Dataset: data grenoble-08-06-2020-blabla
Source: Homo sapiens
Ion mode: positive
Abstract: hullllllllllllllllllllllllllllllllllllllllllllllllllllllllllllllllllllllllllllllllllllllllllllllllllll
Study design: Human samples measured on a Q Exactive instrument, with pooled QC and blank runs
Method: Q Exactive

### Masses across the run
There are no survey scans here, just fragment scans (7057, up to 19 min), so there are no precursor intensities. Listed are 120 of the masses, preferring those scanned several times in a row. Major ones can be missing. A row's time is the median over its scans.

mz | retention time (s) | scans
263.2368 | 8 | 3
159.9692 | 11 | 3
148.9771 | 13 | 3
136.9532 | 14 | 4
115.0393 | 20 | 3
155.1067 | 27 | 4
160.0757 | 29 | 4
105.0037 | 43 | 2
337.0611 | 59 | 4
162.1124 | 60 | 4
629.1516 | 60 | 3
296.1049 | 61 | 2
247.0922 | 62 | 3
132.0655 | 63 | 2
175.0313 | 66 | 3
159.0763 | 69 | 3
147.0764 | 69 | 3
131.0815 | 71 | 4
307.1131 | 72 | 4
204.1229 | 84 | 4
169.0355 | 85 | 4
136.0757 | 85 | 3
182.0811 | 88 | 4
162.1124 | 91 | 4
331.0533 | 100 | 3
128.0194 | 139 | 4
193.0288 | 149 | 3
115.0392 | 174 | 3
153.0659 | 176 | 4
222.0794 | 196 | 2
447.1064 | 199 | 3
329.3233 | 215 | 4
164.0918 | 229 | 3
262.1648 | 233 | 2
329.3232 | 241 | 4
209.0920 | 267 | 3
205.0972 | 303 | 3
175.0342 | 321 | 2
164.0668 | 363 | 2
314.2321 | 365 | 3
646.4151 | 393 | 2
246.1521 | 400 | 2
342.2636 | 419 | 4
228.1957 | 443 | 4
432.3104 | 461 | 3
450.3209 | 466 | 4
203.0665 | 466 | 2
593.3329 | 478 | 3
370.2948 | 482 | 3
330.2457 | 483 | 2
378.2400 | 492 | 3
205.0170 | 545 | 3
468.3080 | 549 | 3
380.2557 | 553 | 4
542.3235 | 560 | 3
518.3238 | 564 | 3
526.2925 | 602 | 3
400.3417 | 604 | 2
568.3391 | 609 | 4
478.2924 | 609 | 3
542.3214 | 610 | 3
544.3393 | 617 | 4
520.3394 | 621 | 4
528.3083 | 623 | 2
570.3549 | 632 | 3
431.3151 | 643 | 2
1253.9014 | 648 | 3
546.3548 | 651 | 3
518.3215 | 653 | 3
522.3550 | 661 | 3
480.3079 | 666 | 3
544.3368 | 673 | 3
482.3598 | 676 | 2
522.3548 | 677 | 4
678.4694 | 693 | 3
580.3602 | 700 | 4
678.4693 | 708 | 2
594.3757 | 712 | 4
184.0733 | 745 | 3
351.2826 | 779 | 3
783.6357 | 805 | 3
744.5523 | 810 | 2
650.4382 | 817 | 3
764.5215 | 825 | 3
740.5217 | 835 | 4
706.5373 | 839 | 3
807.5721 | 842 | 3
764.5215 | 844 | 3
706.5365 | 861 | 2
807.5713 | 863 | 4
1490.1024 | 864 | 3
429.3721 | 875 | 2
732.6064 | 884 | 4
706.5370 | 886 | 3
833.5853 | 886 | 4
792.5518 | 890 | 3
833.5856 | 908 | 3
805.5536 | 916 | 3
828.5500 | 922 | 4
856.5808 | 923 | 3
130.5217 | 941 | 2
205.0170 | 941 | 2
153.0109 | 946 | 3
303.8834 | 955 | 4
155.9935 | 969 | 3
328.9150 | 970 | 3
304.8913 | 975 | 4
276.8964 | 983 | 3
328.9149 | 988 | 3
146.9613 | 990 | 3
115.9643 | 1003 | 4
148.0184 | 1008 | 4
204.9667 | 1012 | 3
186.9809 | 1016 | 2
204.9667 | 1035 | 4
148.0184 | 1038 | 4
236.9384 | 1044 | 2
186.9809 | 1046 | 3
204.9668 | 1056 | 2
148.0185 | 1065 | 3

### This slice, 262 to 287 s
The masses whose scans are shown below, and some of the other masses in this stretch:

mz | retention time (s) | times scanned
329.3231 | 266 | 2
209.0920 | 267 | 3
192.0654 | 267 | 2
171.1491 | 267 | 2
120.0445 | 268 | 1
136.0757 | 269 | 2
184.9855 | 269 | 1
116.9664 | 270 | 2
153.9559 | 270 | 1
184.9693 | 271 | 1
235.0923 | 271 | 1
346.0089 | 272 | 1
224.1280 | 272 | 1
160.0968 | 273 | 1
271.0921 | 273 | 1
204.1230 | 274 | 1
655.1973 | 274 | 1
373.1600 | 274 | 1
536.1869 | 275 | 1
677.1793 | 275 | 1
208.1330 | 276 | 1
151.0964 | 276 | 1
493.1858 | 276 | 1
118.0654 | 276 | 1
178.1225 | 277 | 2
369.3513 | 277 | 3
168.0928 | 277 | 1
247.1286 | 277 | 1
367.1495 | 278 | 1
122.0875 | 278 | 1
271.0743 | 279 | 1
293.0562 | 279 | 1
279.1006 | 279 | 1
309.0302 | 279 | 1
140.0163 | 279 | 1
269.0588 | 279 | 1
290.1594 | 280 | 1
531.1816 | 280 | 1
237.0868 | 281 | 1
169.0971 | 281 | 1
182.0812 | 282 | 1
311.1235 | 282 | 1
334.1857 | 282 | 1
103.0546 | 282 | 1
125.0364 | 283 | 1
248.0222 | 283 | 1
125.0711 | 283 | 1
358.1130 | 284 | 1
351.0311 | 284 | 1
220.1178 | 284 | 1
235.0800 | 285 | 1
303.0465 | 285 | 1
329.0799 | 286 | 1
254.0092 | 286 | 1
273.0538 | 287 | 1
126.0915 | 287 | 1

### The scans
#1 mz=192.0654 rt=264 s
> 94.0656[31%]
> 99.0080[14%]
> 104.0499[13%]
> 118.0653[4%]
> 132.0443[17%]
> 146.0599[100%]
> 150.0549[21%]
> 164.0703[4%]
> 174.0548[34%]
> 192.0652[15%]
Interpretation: Composition C10H10NO3+; not identified further. (p = 1.00).
Peak formulas, by exact mass:
- 94.0656: C6H8N+ (loss of C4H2O3)
- 99.0080: C4H3O3+ (loss of C6H7N)
- 104.0499: C7H6N+ (loss of C3H4O3)
- 118.0653: C8H8N+ (loss of C2H2O3)
- 132.0443: C8H6NO+ (loss of C2H4O2)
- 146.0599: C9H8NO+ (loss of CH2O2)
- 150.0549: C8H8NO2+ (loss of C2H2O)
- 164.0703: C9H10NO2+ (loss of CO)
- 174.0548: C10H8NO2+ (loss of H2O)
- 192.0652: precursor

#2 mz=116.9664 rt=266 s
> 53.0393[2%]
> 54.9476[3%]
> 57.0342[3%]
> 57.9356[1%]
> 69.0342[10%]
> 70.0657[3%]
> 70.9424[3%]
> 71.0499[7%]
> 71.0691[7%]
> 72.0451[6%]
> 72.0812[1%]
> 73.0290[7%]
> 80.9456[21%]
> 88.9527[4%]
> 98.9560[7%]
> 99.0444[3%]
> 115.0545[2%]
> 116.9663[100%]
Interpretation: Precursor loses H2O to 98.9560, 2 H2O to 80.9456. Formula: undetermined. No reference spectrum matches.

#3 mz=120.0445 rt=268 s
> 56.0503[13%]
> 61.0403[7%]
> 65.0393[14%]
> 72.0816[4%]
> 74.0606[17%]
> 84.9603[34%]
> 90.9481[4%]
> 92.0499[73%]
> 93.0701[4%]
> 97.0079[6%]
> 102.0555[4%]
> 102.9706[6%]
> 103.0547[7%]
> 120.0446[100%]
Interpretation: [M+H-H2O]+ of C7H7NO2, probably 2-Aminobenzoic acid, Nc1ccccc1C(=O)O. (p = 0.82).
Peak formulas, by exact mass:
- 65.0393: C5H5+ (loss of C2HNO)
- 92.0499: C6H6N+ (loss of CO)
- 120.0446: precursor
Ranked candidates for C7H7NO2 [M+H-H2O]+:
- 2-Aminobenzoic acid, Nc1ccccc1C(=O)O, p=82%
- none of these, p=18%

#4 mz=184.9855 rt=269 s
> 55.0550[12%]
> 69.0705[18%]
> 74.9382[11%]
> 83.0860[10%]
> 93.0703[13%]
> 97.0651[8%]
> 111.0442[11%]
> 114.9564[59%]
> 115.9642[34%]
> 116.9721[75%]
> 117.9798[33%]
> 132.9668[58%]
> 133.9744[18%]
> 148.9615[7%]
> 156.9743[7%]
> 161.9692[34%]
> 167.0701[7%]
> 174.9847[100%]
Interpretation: Likely inorganic or metal-containing ion. (p = 0.80)

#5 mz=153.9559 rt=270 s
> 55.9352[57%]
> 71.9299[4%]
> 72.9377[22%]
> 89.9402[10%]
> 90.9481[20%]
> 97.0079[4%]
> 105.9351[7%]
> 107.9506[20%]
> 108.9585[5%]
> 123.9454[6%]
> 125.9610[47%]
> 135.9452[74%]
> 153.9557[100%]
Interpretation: Reads as iron adduct ion (FeC2H5NO2Na+). (p = 0.97)

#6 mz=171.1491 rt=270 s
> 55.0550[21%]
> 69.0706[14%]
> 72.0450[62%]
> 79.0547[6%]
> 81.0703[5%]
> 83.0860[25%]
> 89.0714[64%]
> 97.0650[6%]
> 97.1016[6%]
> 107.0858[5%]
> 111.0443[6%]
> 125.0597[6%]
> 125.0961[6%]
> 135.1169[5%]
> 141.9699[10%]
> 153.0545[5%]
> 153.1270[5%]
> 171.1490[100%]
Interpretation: [M+H]+ of C9H18N2O, probably 3-Cyclohexyl-1,1-dimethylurea, CN(C)C(=O)NC1CCCCC1. This scan alone may not settle the call. (p = 0.72).
Peak formulas, by exact mass:
- 55.0550: C4H7+ (loss of C5H12N2O)
- 69.0706: C5H9+ (loss of C4H10N2O)
- 72.0450: C3H6NO+ (loss of C6H13N)
- 79.0547: C6H7+
- 81.0703: C6H9+ (loss of C3H10N2O)
- 83.0860: C6H11+ (loss of C3H8N2O)
- 89.0714: C3H9N2O+ (loss of C6H10)
- 97.0650: C6H9O+ (loss of C3H10N2)
- 97.1016: C7H13+ (loss of C2H6N2O)
- 107.0858: C8H11+
- 125.0961: C8H13O+ (loss of CH6N2)
- 171.1490: precursor
Ranked candidates for C9H18N2O [M+H]+:
- 3-Cyclohexyl-1,1-dimethylurea, CN(C)C(=O)NC1CCCCC1, p=72%
- none of these, p=28%

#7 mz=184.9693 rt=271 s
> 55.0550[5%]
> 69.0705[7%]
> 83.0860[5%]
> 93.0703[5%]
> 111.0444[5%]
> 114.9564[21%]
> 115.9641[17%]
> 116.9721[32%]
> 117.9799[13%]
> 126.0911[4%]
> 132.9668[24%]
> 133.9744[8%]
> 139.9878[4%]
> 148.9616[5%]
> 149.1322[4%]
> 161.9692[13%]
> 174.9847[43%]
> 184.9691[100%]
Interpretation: Likely inorganic or metal-containing ion. (p = 0.80)

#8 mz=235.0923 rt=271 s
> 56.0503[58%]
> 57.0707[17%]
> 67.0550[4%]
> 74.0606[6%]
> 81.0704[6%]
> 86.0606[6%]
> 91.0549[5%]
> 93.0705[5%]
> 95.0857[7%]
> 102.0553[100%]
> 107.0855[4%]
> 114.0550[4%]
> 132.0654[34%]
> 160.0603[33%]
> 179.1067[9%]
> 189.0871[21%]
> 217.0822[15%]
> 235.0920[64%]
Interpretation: [M+H]+ of C8H14N2O6; best candidate, uncertain: Ethylenediaminetriacetic acid, O=C(O)CNCCN(CC(=O)O)CC(=O)O. (p = 0.69). Likely class: Carboxylic acids and derivatives.
Peak formulas, by exact mass:
- 56.0503: C3H6N+ (loss of C5H9NO6)
- 57.0707: C4H9+ (loss of C4H6N2O6)
- 67.0550: C5H7+ (loss of C3H8N2O6)
- 74.0606: C3H8NO+ (loss of C5H7NO5)
- 81.0704: C6H9+ (loss of C2H6N2O6)
- 86.0606: C4H8NO+ (loss of C4H7NO5)
- 91.0549: C7H7+
- 93.0705: C7H9+ (loss of CH6N2O6)
- 95.0857: C7H11+ (loss of CH4N2O6)
- 102.0553: C4H8NO2+ (loss of C4H7NO4)
- 114.0550: C5H8NO2+ (loss of C3H7NO4)
- 132.0654: C5H10NO3+ (loss of C3H5NO3)
- 160.0603: C6H10NO4+ (loss of C2H5NO2)
- 189.0871: C7H13N2O4+ (loss of CH2O2)
- 217.0822: C8H13N2O5+ (loss of H2O)
- 235.0920: precursor
Ranked candidates for C8H14N2O6 [M+H]+:
- Ethylenediaminetriacetic acid, O=C(O)CNCCN(CC(=O)O)CC(=O)O, p=69%
- none of these, p=31%

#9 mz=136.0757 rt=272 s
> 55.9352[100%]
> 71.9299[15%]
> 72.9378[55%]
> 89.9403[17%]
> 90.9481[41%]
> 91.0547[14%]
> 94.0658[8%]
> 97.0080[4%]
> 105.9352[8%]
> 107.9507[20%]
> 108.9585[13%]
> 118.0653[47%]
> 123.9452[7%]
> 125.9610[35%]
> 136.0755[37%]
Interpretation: Composition C8H10NO+; not identified further. May be an in-source fragment. Much of the strong signal is not assigned to this ion.

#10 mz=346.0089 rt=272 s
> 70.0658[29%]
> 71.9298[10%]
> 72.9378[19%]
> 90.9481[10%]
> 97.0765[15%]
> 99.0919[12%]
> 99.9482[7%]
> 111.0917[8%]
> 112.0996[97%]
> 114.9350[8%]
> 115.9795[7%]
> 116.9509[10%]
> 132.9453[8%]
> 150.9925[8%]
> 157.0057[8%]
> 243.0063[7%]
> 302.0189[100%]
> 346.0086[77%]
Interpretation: Reads as iron adduct ion (FeC10H14N2O8+). (p = 0.67)

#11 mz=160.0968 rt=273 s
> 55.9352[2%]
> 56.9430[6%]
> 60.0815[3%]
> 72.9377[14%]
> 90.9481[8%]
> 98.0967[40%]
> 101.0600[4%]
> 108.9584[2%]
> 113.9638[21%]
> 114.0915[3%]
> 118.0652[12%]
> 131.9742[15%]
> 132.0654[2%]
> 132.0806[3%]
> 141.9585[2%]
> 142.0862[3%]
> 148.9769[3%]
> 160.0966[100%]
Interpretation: Best ion formula, uncertain: C7H14NO3+.

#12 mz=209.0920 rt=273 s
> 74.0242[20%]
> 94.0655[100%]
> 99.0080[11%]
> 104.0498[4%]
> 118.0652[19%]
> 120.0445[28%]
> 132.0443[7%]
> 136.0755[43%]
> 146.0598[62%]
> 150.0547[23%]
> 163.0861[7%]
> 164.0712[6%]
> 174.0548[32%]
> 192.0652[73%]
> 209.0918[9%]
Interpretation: [M+H]+ of Kynurenine (C10H12N2O3); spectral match. Nc1ccccc1C(=O)CC(N)C(=O)O. Compound class: Organooxygen compounds.
Peak formulas, by exact mass:
- 74.0242: C2H4NO2+ (loss of C8H9NO)
- 94.0655: C6H8N+ (loss of C4H5NO3)
- 99.0080: C4H3O3+ (loss of C6H10N2)
- 104.0498: C7H6N+ (loss of C3H7NO3)
- 118.0652: C8H8N+ (loss of C2H5NO3)
- 120.0445: C7H6NO+ (loss of C3H7NO2)
- 132.0443: C8H6NO+ (loss of C2H7NO2)
- 136.0755: C8H10NO+ (loss of C2H3NO2)
- 146.0598: C9H8NO+ (loss of CH5NO2)
- 150.0547: C8H8NO2+ (loss of C2H5NO)
- 163.0861: C9H11N2O+ (loss of CH2O2)
- 164.0712: C9H10NO2+ (loss of CH3NO)
- 174.0548: C10H8NO2+ (loss of H2O + NH3)
- 192.0652: C10H10NO3+ (loss of NH3)
- 209.0918: precursor

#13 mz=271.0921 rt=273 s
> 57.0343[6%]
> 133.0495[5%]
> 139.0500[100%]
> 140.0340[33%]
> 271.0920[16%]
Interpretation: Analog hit: Nicotinamide riboside | NC(=O)c1ccc[n+](C2OC(CO)C(O)C2O)c1 | [M]+ | delta +15.9949 | +O. That gives C11H15N2O6+. Treat the relationship as a lead only.
Peak formulas, by exact mass:
- 57.0343: C3H5O+
- 139.0500: C6H7N2O2+ (loss of C5H8O4)
- 271.0920: precursor

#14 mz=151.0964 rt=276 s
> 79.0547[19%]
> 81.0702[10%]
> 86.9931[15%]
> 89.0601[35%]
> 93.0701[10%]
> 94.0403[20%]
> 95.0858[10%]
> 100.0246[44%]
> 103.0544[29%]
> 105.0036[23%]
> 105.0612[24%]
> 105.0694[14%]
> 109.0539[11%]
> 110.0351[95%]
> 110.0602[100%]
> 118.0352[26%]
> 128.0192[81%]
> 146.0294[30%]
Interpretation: C6H15O4+; most likely C6H14O4 as [M+H]+. No structure assigned.

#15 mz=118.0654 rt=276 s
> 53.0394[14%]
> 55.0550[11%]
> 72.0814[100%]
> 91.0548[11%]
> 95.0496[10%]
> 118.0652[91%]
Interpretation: Best ion formula, uncertain: C8H8N+.

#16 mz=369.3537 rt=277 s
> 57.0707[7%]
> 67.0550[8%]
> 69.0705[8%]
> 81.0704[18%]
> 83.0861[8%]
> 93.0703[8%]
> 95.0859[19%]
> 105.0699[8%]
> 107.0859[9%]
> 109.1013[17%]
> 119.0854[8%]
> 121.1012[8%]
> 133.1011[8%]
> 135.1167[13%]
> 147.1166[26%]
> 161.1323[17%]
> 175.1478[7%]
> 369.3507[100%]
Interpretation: By mass alone: 135.1167 C10H15+, 133.1011 C10H13+, 121.1012 C9H13+, 119.0854 C9H11+, 109.1013 C8H13+, 107.0859 C8H11+, 105.0699 C8H9+, 95.0859 C7H11+, 93.0703 C7H9+, 83.0861 C6H11+, 81.0704 C6H9+, 69.0705 C5H9+, 67.0550 C5H7+. Formula: undetermined. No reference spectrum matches.

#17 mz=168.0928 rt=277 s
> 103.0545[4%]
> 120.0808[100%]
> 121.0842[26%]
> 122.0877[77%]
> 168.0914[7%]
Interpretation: Precursor loses CH2O2 to 122.0877. Formula: undetermined. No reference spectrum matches.

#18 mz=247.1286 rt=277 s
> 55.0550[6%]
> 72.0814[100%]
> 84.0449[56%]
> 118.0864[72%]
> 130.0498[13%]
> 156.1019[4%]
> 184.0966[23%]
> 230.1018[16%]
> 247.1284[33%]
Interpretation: [M+H]+ of C10H18N2O5, probably gamma-glutamylvaline, CC(C)C(NC(=O)CCC(N)C(=O)O)C(=O)O. (p = 0.71). Likely class: Carboxylic acids and derivatives.
Peak formulas, by exact mass:
- 55.0550: C4H7+ (loss of C6H12N2O5)
- 72.0814: C4H10N+ valine immonium
- 84.0449: C4H6NO+ (loss of C6H13NO4)
- 118.0864: C5H12NO2+ (loss of C5H7NO3)
- 130.0498: C5H8NO3+ (loss of C5H11NO2)
- 156.1019: C8H14NO2+ (loss of C2H5NO3)
- 184.0966: C9H14NO3+ (loss of CH5NO2)
- 247.1284: precursor
Ranked candidates for C10H18N2O5 [M+H]+:
- gamma-glutamylvaline, CC(C)C(NC(=O)CCC(N)C(=O)O)C(=O)O, p=71%
- 2-amino-5-[[(1S)-1-carboxybutyl]amino]-5-oxopentanoic acid, CCCC(NC(=O)CCC(N)C(=O)O)C(=O)O, p=4%
- none of these, p=25%

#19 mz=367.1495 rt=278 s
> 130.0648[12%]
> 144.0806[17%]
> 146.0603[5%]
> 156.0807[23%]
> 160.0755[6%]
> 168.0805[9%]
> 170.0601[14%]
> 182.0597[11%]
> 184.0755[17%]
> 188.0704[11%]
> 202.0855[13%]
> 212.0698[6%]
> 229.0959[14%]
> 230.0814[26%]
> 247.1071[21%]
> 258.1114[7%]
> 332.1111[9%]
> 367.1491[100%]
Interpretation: The ion at 184.0755 would be the monomer if this is a proton-bound dimer. By mass alone: 156.0807 C11H10N+. Formula: undetermined. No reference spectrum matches.

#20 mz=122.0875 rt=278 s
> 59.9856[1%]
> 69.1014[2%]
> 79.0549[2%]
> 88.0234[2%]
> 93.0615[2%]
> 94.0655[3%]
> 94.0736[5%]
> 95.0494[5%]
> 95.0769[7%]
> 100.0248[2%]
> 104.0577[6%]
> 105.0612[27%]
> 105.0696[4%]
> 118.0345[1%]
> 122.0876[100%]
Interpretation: Precursor loses NH3 to 105.0612, HCN to 95.0769. Formula: undetermined. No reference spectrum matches.

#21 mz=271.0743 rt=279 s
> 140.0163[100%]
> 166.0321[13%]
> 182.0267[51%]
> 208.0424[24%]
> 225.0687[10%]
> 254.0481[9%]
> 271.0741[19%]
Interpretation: [M+H]+ of C11H14N2O4S, probably 3-(Cystein-S-yl)paracetamol, CC(=O)Nc1ccc(O)c(SCC(N)C(=O)O)c1. (p = 0.75). Likely class: Carboxylic acids and derivatives.
Peak formulas, by exact mass:
- 140.0163: C6H6NOS+ (loss of C5H9NO3)
- 166.0321: C8H8NOS+ (loss of C3H7NO3)
- 182.0267: C8H8NO2S+ (loss of C3H7NO2)
- 208.0424: C10H10NO2S+ (loss of CH5NO2)
- 254.0481: C11H12NO4S+ (loss of NH3)
- 271.0741: precursor
Ranked candidates for C11H14N2O4S [M+H]+:
- 3-(Cystein-S-yl)paracetamol, CC(=O)Nc1ccc(O)c(SCC(N)C(=O)O)c1, p=75%
- CC(=O)Nc1ccc(O)cc1SCC(N)C(=O)O, p=4%
- none of these, p=21%

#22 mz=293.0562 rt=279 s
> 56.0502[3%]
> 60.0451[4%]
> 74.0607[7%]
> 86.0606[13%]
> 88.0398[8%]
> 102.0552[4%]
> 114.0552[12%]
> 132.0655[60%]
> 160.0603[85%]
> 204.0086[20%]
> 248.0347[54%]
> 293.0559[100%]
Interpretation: Elutes with scan 21, and the two masses fit one molecule, C11H14N2O4S, as [M+H]+ there and [M+Na]+ here. [M+Na]+ of C11H14N2O4S, probably 3-(Cystein-S-yl)paracetamol, CC(=O)Nc1ccc(O)c(SCC(N)C(=O)O)c1. (p = 0.70). Likely class: Carboxylic acids and derivatives. Another ion of the same compound would help confirm this.
Peak formulas, by exact mass:
- 56.0502: C3H6N+
- 60.0451: C2H6NO+
- 74.0607: C3H8NO+
- 86.0606: C4H8NO+
- 88.0398: C3H6NO2+
- 102.0552: C4H8NO2+ (loss of C7H6NNaO2S)
- 114.0552: C5H8NO2+ (loss of C6H6NNaO2S)
- 132.0655: C5H10NO3+ (loss of C6H4NNaOS)
- 160.0603: C6H10NO4+ (loss of C5H4NNaS)
- 204.0086: C8H7NNaO2S+ (loss of C3H7NO2)
- 293.0559: precursor

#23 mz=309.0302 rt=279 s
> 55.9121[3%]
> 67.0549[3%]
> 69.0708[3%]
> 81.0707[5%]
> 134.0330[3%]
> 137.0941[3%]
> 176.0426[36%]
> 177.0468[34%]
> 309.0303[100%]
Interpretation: Comes out with scan 21, and together they fit one molecule, C11H14N2O4S, as [M+H]+ there and [M+K]+ here. The ion is then C11H14KN2O4S+.
Peak formulas, by exact mass:
- 67.0549: C5H7+
- 69.0708: C5H9+
- 81.0707: C6H9+
- 309.0303: precursor

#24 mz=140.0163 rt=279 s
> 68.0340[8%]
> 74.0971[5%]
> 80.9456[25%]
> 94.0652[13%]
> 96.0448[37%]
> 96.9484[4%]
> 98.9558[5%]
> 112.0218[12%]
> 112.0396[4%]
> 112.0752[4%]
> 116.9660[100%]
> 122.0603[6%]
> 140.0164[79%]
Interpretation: Best ion formula, uncertain: C6H6NOS+. The call may need more than this one scan.

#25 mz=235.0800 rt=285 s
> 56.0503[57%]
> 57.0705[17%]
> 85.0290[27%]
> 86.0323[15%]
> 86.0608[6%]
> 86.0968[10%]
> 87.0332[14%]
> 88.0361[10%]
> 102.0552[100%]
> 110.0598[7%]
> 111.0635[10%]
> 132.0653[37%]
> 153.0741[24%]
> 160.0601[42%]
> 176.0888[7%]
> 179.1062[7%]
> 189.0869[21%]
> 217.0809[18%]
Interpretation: [M+Na]+ of C8H12N4O3; best candidate, uncertain: CN(C=O)c1c(N)n(C)c(=O)n(C)c1=O. (p = 0.65). Likely class: Diazines. Another ion of the same compound would help confirm this.
Peak formulas, by exact mass:
- 56.0503: C3H6N+ (loss of C5H6N3NaO3)
- 57.0705: C4H9+ (loss of C4H3N4NaO3)
- 85.0290: C4H5O2+ (loss of C4H7N4NaO)
- 86.0608: C4H8NO+ (loss of C4H4N3NaO2)
- 86.0968: C5H12N+ (loss of C3N3NaO3)
- 102.0552: C4H8NO2+ (loss of C4H4N3NaO)
- 110.0598: C6H8NO+ (loss of C2H4N3NaO2)
- 132.0653: C5H10NO3+ (loss of C3H2N3Na)

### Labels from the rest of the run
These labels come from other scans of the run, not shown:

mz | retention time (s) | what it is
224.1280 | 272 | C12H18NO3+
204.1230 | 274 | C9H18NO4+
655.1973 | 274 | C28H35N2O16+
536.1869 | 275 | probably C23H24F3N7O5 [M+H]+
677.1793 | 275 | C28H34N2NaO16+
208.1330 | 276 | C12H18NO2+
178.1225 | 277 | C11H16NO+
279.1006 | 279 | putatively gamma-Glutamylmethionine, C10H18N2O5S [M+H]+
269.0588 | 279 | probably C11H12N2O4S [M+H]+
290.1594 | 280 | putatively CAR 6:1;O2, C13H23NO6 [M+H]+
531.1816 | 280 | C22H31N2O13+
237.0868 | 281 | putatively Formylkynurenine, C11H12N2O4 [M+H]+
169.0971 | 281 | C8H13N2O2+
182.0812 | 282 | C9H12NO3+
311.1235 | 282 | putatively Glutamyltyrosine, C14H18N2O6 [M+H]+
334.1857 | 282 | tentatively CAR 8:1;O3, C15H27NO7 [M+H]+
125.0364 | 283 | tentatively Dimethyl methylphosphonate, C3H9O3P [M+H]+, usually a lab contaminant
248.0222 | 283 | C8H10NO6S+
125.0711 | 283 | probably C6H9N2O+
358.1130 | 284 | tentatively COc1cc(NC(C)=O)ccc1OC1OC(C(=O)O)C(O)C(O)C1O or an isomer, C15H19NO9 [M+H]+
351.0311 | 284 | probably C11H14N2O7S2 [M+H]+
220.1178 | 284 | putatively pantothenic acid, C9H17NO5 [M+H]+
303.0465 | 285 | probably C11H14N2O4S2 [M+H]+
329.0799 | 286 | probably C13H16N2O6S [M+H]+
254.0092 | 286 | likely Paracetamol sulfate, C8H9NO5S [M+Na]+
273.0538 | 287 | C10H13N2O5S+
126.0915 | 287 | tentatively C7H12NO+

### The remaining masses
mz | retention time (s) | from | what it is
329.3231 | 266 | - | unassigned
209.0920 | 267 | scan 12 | putatively Kynurenine, C10H12N2O3 [M+H]+
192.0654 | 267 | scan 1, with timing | probably [M+H-NH3]+ of the molecule that gives 209.0920 (putatively Kynurenine)
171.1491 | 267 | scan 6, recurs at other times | likely 3-Cyclohexyl-1,1-dimethylurea, C9H18N2O [M+H]+ (perhaps background, or a peak's tail)
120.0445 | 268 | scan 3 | likely 2-Aminobenzoic acid, C7H7NO2 [M+H-H2O]+
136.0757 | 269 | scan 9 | probably C8H10NO+ (the spectrum may be mixed)
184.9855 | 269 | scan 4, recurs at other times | probably an inorganic or metal-containing ion (perhaps background, or a peak's tail)
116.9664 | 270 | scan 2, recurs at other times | unassigned (perhaps background, or a peak's tail)
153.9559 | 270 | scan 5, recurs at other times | probably an iron adduct ion (perhaps background, or a peak's tail)
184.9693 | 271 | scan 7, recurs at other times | probably an inorganic or metal-containing ion (perhaps background, or a peak's tail)
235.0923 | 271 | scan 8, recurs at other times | tentatively Ethylenediaminetriacetic acid, C8H14N2O6 [M+H]+ (perhaps background, or a peak's tail)
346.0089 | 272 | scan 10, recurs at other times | probably an iron adduct ion (perhaps background, or a peak's tail)
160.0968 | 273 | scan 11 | tentatively C7H14NO3+
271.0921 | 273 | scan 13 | C11H15N2O6+
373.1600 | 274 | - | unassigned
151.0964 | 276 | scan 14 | probably C6H14O4 [M+H]+
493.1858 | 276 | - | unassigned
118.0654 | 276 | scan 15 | tentatively C8H8N+
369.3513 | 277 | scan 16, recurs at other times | unassigned (perhaps background, or a peak's tail)
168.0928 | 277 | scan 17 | unassigned
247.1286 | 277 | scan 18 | likely gamma-glutamylvaline, C10H18N2O5 [M+H]+
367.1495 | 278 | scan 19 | unassigned
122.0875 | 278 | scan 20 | unassigned
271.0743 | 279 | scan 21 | likely 3-(Cystein-S-yl)paracetamol, C11H14N2O4S [M+H]+
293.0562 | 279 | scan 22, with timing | probably [M+Na]+ of the molecule that gives 271.0743 (likely 3-(Cystein-S-yl)paracetamol)
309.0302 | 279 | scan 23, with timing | probably [M+K]+ of the molecule that gives 271.0743 (likely 3-(Cystein-S-yl)paracetamol)
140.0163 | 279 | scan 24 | tentatively C6H6NOS+
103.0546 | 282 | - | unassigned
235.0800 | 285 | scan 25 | tentatively CN(C=O)c1c(N)n(C)c(=O)n(C)c1=O, C8H12N4O3 [M+Na]+

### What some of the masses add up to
- At 267 s, 2 masses probably come from one molecule, putatively Kynurenine (C10H12N2O3): 209.0920 [M+H]+ and 192.0654 [M+H-NH3]+.
- At 279 s, 3 masses probably come from one molecule, likely 3-(Cystein-S-yl)paracetamol (C11H14N2O4S): 271.0743 [M+H]+, 293.0562 [M+Na]+ and 309.0302 [M+K]+.